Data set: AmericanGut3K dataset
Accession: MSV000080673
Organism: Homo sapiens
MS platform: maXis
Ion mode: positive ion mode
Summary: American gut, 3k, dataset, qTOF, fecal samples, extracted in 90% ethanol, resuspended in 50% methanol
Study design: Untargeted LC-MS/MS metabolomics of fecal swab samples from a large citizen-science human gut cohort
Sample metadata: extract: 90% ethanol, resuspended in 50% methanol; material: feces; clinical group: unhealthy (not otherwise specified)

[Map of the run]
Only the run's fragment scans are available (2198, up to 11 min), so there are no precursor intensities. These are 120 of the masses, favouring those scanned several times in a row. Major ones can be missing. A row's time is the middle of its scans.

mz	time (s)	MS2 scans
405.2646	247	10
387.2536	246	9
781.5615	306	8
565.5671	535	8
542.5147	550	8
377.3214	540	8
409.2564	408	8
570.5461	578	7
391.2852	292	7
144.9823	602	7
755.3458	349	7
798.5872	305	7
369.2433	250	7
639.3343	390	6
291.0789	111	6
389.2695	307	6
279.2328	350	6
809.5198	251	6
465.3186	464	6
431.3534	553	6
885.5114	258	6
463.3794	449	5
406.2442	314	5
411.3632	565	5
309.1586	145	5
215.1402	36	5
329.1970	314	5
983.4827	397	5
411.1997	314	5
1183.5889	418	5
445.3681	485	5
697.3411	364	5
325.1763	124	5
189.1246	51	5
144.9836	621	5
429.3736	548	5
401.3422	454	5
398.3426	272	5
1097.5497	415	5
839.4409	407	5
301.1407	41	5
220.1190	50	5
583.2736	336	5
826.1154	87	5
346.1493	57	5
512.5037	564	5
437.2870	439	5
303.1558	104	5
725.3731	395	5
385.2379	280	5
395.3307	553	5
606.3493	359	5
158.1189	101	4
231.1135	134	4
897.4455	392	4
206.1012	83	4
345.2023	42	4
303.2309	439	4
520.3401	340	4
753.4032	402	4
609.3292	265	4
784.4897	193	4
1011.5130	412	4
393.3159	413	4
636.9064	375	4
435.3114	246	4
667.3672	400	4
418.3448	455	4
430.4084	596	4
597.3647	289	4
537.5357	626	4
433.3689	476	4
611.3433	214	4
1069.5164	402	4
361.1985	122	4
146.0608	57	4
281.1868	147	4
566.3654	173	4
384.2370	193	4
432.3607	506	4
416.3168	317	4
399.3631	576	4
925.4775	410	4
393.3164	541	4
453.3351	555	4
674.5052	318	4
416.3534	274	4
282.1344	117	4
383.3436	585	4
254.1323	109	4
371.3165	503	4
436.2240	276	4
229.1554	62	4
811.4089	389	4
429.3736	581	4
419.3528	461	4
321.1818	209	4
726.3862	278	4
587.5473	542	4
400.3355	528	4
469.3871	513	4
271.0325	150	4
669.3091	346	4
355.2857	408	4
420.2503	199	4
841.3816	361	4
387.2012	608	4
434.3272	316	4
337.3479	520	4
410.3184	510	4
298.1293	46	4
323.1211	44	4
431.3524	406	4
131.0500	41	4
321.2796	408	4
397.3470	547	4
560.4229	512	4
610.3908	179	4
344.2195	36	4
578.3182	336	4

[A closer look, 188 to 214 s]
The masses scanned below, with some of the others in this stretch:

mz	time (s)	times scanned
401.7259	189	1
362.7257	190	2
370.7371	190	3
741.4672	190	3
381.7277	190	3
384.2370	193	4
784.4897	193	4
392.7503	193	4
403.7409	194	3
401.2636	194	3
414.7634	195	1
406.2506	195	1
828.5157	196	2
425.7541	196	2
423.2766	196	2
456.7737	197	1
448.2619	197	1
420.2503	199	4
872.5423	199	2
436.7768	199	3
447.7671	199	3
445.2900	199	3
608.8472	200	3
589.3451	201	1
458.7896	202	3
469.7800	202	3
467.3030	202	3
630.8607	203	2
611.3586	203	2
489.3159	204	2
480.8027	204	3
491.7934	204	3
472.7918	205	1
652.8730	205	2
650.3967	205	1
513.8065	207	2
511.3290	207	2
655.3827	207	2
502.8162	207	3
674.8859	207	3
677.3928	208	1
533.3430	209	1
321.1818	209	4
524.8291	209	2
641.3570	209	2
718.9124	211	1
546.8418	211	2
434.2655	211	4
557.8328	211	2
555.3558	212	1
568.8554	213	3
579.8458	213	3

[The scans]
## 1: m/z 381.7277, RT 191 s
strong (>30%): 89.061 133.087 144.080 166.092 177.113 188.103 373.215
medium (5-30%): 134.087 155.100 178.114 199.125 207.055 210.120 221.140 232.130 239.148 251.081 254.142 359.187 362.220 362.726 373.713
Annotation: Fragments with one fitting formula: 89.061 C4H9O2+. Possible markers: 89.061 (polyethylene glycol unit). Formula: undetermined. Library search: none.

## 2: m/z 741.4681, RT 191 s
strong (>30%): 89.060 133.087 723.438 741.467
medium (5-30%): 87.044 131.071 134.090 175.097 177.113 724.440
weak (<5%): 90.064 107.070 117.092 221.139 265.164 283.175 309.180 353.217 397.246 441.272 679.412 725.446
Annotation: Fragments with one fitting formula: 89.060 C4H9O2+, 87.044 C4H7O2+. Possible markers: 89.060 (polyethylene glycol unit). Ranked ion formulas (unconfirmed): C40H66N2NaO9+, score 0.42; C37H65N4O11+, score 0.11. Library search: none.

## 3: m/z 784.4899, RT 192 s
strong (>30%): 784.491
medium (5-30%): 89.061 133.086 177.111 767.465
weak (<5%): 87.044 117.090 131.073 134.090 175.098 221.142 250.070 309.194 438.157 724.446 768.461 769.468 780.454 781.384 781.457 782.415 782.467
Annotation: [M+NH4]+ of C34H70O18, probably HO-PEG17-OH, OCCOCCOCCOCCOCCOCCOCCOCCOCCOCCOCCOCCOCCOCCOCCOCCOCCO. Likely class: Organooxygen compounds.
Candidates for C34H70O18 [M+NH4]+, with the chance of each: HO-PEG17-OH, OCCOCCOCCOCCOCCOCCOCCOCCOCCOCCOCCOCCOCCOCCOCCOCCOCCO: 79%; none of these: 21%
Peak assignments: m/z 87.044 C4H7O2+; m/z 133.086 C6H13O3+ from *CCOCCOCCO; m/z 309.194 C14H29O7+ from *CCOCCOCCOCCOCCOCCOCCO; m/z 767.465 C34H71O18+ (NH3 lost); m/z 768.461 C33H70NO18+ (CH4 lost); m/z 784.491 C34H74NO18+ precursor

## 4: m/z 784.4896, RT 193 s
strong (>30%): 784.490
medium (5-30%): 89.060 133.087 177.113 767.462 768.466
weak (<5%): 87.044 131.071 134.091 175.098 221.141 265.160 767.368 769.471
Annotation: The ion is C34H74NO18+. Likely class: Organooxygen compounds.
Peak assignments: m/z 87.044 C4H7O2+; m/z 89.060 C4H9O2+; m/z 131.071 C6H11O3+; m/z 133.087 C6H13O3+; m/z 175.098 C8H15O4+; m/z 177.113 C8H17O4+; m/z 221.141 C10H21O5+; m/z 265.160 C19H21O+; m/z 784.490 C34H74NO18+ precursor

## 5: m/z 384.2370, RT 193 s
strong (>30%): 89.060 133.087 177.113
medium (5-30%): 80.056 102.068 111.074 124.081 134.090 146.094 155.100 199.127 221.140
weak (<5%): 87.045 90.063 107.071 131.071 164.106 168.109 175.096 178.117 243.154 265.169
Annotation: Ion formula probably C20H34NO6+. This scan alone may not settle the call.
Peak assignments: m/z 89.060 C4H9O2+; m/z 133.087 C6H13O3+; m/z 177.113 C8H17O4+; m/z 221.140 C10H21O5+ (C10H13NO lost)

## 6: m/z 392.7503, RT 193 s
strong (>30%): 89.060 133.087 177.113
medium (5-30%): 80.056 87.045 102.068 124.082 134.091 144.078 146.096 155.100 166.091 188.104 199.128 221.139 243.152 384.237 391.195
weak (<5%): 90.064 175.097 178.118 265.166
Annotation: Fragments with one fitting formula: 89.060 C4H9O2+, 87.045 C4H7O2+. Possible markers: 89.060 (polyethylene glycol unit). Formula: undetermined. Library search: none.

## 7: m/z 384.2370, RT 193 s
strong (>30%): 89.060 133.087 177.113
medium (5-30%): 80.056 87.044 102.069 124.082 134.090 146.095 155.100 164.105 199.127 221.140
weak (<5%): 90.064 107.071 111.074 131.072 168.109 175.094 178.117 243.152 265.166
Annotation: Ion formula probably C20H34NO6+. This scan alone may not settle the call.
Peak assignments: m/z 87.044 C4H7O2+; m/z 89.060 C4H9O2+; m/z 133.087 C6H13O3+; m/z 177.113 C8H17O4+; m/z 221.140 C10H21O5+ (C10H13NO lost)

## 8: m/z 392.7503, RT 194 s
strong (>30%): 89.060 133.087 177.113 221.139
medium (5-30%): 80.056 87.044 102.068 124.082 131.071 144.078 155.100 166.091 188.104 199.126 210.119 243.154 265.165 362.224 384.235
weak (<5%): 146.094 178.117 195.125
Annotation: Fragments with one fitting formula: 89.060 C4H9O2+, 87.044 C4H7O2+. Possible markers: 89.060 (polyethylene glycol unit). Formula: undetermined. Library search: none.

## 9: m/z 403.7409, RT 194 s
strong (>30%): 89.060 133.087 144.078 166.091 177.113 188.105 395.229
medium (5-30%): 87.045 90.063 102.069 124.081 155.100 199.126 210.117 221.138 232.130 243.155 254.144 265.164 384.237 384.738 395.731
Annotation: Fragments with one fitting formula: 133.087 C6H13O3+, 89.060 C4H9O2+, 87.045 C4H7O2+. Possible markers: 133.087 (polyethylene glycol unit), 89.060 (polyethylene glycol unit). Formula: undetermined. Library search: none.

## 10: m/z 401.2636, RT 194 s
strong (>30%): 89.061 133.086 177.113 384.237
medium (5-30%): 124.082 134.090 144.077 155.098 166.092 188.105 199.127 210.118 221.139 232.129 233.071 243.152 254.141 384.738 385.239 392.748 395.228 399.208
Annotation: Ion formula probably C20H37N2O6+. This scan alone may not settle the call.
Peak assignments: m/z 89.061 C4H9O2+; m/z 133.086 C6H13O3+; m/z 177.113 C8H17O4+; m/z 221.139 C10H21O5+ (C10H16N2O lost); m/z 254.141 C13H20NO4+ (C7H17NO2 lost)

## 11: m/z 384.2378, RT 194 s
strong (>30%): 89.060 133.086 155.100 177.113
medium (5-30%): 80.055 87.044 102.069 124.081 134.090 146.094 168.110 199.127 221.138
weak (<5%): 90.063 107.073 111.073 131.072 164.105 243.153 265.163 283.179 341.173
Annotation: Ion formula probably C20H34NO6+. This scan alone may not settle the call.
Peak assignments: m/z 87.044 C4H7O2+; m/z 89.060 C4H9O2+; m/z 133.086 C6H13O3+; m/z 177.113 C8H17O4+; m/z 221.138 C10H21O5+ (C10H13NO lost)

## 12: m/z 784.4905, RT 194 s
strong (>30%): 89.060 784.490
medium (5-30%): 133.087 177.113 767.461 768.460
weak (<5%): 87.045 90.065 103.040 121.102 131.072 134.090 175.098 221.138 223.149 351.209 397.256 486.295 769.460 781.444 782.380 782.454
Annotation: [M+NH4]+ of C34H70O18, probably HO-PEG17-OH, OCCOCCOCCOCCOCCOCCOCCOCCOCCOCCOCCOCCOCCOCCOCCOCCOCCO. Likely class: Organooxygen compounds.
Candidates for C34H70O18 [M+NH4]+, with the chance of each: HO-PEG17-OH, OCCOCCOCCOCCOCCOCCOCCOCCOCCOCCOCCOCCOCCOCCOCCOCCOCCO: 78%; none of these: 22%
Peak assignments: m/z 87.045 C4H7O2+; m/z 89.060 C4H9O2+ from *CCOCCO; m/z 103.040 C4H7O3+; m/z 133.087 C6H13O3+ from *CCOCCOCCO; m/z 175.098 C8H15O4+; m/z 177.113 C8H17O4+ from *CCOCCOCCOCCO; m/z 221.138 C10H21O5+ from *CCOCCOCCOCCOCCO; m/z 768.460 C33H70NO18+ (CH4 lost); m/z 784.490 C34H74NO18+ precursor

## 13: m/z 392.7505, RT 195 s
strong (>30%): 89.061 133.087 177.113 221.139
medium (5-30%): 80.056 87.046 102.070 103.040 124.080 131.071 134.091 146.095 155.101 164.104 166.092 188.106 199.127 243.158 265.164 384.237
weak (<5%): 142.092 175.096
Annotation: Fragments with one fitting formula: 131.071 C6H11O3+, 103.040 C4H7O3+, 89.061 C4H9O2+. Possible markers: 89.061 (polyethylene glycol unit). Formula: undetermined. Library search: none.

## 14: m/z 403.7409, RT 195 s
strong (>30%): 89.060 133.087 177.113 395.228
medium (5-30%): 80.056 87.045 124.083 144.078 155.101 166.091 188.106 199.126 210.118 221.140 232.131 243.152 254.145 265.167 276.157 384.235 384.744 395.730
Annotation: Fragments with one fitting formula: 133.087 C6H13O3+, 89.060 C4H9O2+, 87.045 C4H7O2+. Possible markers: 133.087 (polyethylene glycol unit), 89.060 (polyethylene glycol unit). Formula: undetermined. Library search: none.

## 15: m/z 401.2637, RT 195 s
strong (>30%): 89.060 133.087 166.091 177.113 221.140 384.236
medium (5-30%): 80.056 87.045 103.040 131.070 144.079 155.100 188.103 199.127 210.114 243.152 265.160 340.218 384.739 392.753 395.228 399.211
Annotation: Ion formula probably C20H37N2O6+. This scan alone may not settle the call.
Peak assignments: m/z 87.045 C4H7O2+; m/z 89.060 C4H9O2+; m/z 103.040 C4H7O3+; m/z 131.070 C6H11O3+; m/z 133.087 C6H13O3+; m/z 177.113 C8H17O4+; m/z 210.114 C11H16NO3+ (C9H21NO3 lost); m/z 221.140 C10H21O5+ (C10H16N2O lost)

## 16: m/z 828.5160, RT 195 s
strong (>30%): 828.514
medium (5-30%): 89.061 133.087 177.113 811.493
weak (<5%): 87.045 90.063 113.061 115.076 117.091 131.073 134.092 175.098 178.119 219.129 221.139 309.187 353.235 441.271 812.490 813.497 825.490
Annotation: Losses from the precursor: NH3 to 811.493. Fragments with one fitting formula: 133.087 C6H13O3+, 89.061 C4H9O2+, 87.045 C4H7O2+. Possible markers: 133.087 (polyethylene glycol unit), 89.061 (polyethylene glycol unit). Formula: undetermined. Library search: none.

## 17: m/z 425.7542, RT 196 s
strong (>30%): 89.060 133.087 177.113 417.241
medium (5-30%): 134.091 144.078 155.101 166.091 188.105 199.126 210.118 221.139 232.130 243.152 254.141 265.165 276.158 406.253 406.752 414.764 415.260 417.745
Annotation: Fragments with one fitting formula: 133.087 C6H13O3+, 89.060 C4H9O2+. Possible markers: 133.087 (polyethylene glycol unit), 89.060 (polyethylene glycol unit). Formula: undetermined. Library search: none.

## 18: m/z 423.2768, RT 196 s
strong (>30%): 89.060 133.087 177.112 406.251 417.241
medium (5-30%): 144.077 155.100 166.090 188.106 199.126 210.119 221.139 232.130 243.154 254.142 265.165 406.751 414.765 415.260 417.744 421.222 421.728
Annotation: Losses from the precursor: NH3 to 406.251. Fragments with one fitting formula: 89.060 C4H9O2+. Possible markers: 89.060 (polyethylene glycol unit). Formula: undetermined. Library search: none.

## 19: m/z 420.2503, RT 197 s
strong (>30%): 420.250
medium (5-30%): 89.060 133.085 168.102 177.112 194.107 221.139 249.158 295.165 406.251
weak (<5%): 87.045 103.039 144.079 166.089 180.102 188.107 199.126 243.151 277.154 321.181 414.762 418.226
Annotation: Ion formula probably C22H34N3O5+. This scan alone may not settle the call.
Peak assignments: m/z 87.045 C4H7O2+; m/z 103.039 C4H7O3+; m/z 180.102 C10H14NO2+; m/z 188.107 C12H14NO+; m/z 194.107 C10H14N2O2+•; m/z 243.151 C15H19N2O+ (C7H15NO4 lost); m/z 295.165 C15H23N2O4+ (C7H11NO lost); m/z 321.181 C17H25N2O4+ (C5H9NO lost); m/z 420.250 C22H34N3O5+ precursor

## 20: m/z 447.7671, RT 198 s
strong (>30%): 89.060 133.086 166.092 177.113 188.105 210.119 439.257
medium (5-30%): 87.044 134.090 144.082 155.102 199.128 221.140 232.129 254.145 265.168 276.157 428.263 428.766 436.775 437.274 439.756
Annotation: Fragments with one fitting formula: 144.082 C10H10N+, 89.060 C4H9O2+, 87.044 C4H7O2+. Possible markers: 89.060 (polyethylene glycol unit). Formula: undetermined. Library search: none.

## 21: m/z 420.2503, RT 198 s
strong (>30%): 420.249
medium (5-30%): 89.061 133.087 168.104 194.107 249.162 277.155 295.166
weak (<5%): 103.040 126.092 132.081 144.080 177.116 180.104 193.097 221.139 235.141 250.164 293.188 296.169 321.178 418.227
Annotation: Ion formula probably C22H34N3O5+.
Peak assignments: m/z 103.040 C4H7O3+; m/z 126.092 C7H12NO+; m/z 132.081 C9H10N+; m/z 168.104 C9H14NO2+; m/z 177.116 C11H15NO+•; m/z 180.104 C10H14NO2+; m/z 194.107 C10H14N2O2+•; m/z 249.162 C14H21N2O2+ (C8H13NO3 lost); m/z 277.155 C15H21N2O3+ (C7H13NO2 lost); m/z 293.188 C16H25N2O3+ (C6H9NO2 lost); m/z 295.166 C15H23N2O4+ (C7H11NO lost); m/z 420.249 C22H34N3O5+ precursor

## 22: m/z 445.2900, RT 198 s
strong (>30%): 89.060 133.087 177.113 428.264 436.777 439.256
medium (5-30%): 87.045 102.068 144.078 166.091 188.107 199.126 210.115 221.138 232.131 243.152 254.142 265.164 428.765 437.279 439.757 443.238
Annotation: Losses from the precursor: NH3 to 428.264. Fragments with one fitting formula: 89.060 C4H9O2+, 87.045 C4H7O2+. Possible markers: 89.060 (polyethylene glycol unit). Formula: undetermined. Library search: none.

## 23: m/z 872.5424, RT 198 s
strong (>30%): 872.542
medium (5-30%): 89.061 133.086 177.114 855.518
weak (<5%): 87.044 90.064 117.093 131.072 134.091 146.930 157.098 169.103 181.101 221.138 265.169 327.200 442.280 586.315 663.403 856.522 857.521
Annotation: Tentatively OCCOCCOCCOCCOCCOCCOCCOCCOCCOCCOCCOCCOCCOCCOCCOCCOCCOCCOCCO (C38H78O20, [M+NH4]+). Likely class: Organooxygen compounds.
Candidates for C38H78O20 [M+NH4]+, with the chance of each: OCCOCCOCCOCCOCCOCCOCCOCCOCCOCCOCCOCCOCCOCCOCCOCCOCCOCCOCCO: 68%; none of these: 32%
Peak assignments: m/z 87.044 C4H7O2+; m/z 89.061 C4H9O2+; m/z 117.093 C6H13O2+; m/z 131.072 C6H11O3+; m/z 133.086 C6H13O3+; m/z 177.114 C8H17O4+; m/z 181.101 C14H13+; m/z 442.280 C23H40NO7+; m/z 855.518 C38H79O20+ (NH3 lost); m/z 872.542 C38H82NO20+ precursor

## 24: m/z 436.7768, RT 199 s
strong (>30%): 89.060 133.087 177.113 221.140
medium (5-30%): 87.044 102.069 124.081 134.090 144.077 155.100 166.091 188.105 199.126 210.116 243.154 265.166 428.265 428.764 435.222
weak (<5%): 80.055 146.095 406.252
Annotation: Fragments with one fitting formula: 144.077 C5H10N3O2+, 133.087 C6H13O3+, 89.060 C4H9O2+, 87.044 C4H7O2+. Possible markers: 133.087 (polyethylene glycol unit), 89.060 (polyethylene glycol unit). Formula: undetermined. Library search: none.

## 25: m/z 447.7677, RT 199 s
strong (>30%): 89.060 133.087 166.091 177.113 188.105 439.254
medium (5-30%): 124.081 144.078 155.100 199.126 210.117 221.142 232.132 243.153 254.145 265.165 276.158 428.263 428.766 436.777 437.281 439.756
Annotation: Fragments with one fitting formula: 89.060 C4H9O2+. Possible markers: 89.060 (polyethylene glycol unit). Formula: undetermined. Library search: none.

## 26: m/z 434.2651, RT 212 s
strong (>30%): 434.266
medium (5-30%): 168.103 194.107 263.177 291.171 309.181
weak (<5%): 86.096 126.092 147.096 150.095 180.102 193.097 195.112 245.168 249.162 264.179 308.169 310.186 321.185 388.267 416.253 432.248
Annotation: The ion is C23H36N3O5+.
Peak assignments: m/z 86.096 C5H12N+; m/z 126.092 C7H12NO+; m/z 168.103 C9H14NO2+; m/z 180.102 C10H14NO2+; m/z 194.107 C10H14N2O2+•; m/z 249.162 C14H21N2O2+ (C9H15NO3 lost); m/z 263.177 C15H23N2O2+ (C8H13NO3 lost); m/z 291.171 C16H23N2O3+ (C7H13NO2 lost); m/z 309.181 C16H25N2O4+ (C7H11NO lost); m/z 434.266 C23H36N3O5+ precursor

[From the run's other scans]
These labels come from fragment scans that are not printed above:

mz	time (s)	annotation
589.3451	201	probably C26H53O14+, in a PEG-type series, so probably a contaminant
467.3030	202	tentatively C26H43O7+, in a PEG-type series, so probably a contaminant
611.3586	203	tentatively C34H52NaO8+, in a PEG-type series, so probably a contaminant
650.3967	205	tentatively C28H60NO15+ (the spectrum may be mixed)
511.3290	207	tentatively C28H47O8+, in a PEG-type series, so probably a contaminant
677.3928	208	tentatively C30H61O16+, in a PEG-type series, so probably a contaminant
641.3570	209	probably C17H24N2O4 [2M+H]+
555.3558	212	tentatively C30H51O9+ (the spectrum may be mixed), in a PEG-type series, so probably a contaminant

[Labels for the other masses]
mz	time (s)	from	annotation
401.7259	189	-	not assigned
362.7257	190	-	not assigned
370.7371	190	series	probably a PEG-type polymer or detergent, one of a series 44.026 Da apart in neutral mass
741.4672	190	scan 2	not assigned
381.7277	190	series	probably a PEG-type polymer or detergent, one of a series 44.026 Da apart in neutral mass
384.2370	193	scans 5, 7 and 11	tentatively C20H34NO6+
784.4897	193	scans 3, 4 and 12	likely HO-PEG17-OH, C34H70O18 [M+NH4]+, usually a lab contaminant
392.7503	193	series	probably a PEG-type polymer or detergent, one of a series 44.026 Da apart in neutral mass
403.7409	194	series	probably a PEG-type polymer or detergent, one of a series 44.026 Da apart in neutral mass
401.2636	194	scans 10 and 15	tentatively C20H37N2O6+
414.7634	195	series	probably a PEG-type polymer or detergent, one of a series 44.026 Da apart in neutral mass
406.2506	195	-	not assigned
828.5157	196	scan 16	not assigned
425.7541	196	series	probably a PEG-type polymer or detergent, one of a series 44.026 Da apart in neutral mass
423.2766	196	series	probably a PEG-type polymer or detergent, one of a series 44.026 Da apart in neutral mass
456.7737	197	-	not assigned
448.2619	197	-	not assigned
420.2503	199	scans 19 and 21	tentatively C22H34N3O5+
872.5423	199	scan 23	tentatively OCCOCCOCCOCCOCCOCCOCCOCCOCCOCCOCCOCCOCCOCCOCCOCCOCCOCCOCCO, C38H78O20 [M+NH4]+, usually a lab contaminant
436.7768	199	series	probably a PEG-type polymer or detergent, one of a series 44.026 Da apart in neutral mass
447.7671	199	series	probably a PEG-type polymer or detergent, one of a series 44.026 Da apart in neutral mass
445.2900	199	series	probably a PEG-type polymer or detergent, one of a series 44.026 Da apart in neutral mass
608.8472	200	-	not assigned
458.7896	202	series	probably a PEG-type polymer or detergent, one of a series 44.026 Da apart in neutral mass
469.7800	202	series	probably a PEG-type polymer or detergent, one of a series 44.026 Da apart in neutral mass
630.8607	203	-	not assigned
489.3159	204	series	probably a PEG-type polymer or detergent, one of a series 44.026 Da apart in neutral mass
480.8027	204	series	probably a PEG-type polymer or detergent, one of a series 44.026 Da apart in neutral mass
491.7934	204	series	probably a PEG-type polymer or detergent, one of a series 44.026 Da apart in neutral mass
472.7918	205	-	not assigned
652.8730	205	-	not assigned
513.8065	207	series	probably a PEG-type polymer or detergent, one of a series 44.026 Da apart in neutral mass
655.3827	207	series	probably a PEG-type polymer or detergent, one of a series 44.026 Da apart in neutral mass
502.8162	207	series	probably a PEG-type polymer or detergent, one of a series 44.026 Da apart in neutral mass
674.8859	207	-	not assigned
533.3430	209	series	probably a PEG-type polymer or detergent, one of a series 44.026 Da apart in neutral mass
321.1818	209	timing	probably [M+H]+ of the molecule that gives 641.3570 (C17H24N2O4)
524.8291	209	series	probably a PEG-type polymer or detergent, one of a series 44.026 Da apart in neutral mass
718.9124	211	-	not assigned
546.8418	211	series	probably a PEG-type polymer or detergent, one of a series 44.026 Da apart in neutral mass
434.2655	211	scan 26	C23H36N3O5+
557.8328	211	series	probably a PEG-type polymer or detergent, one of a series 44.026 Da apart in neutral mass
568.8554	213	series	probably a PEG-type polymer or detergent, one of a series 44.026 Da apart in neutral mass
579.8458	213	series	probably a PEG-type polymer or detergent, one of a series 44.026 Da apart in neutral mass

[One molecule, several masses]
- At 209 s, 2 masses probably come from one molecule, C17H24N2O4: 641.3570 [2M+H]+ and 321.1818 [M+H]+.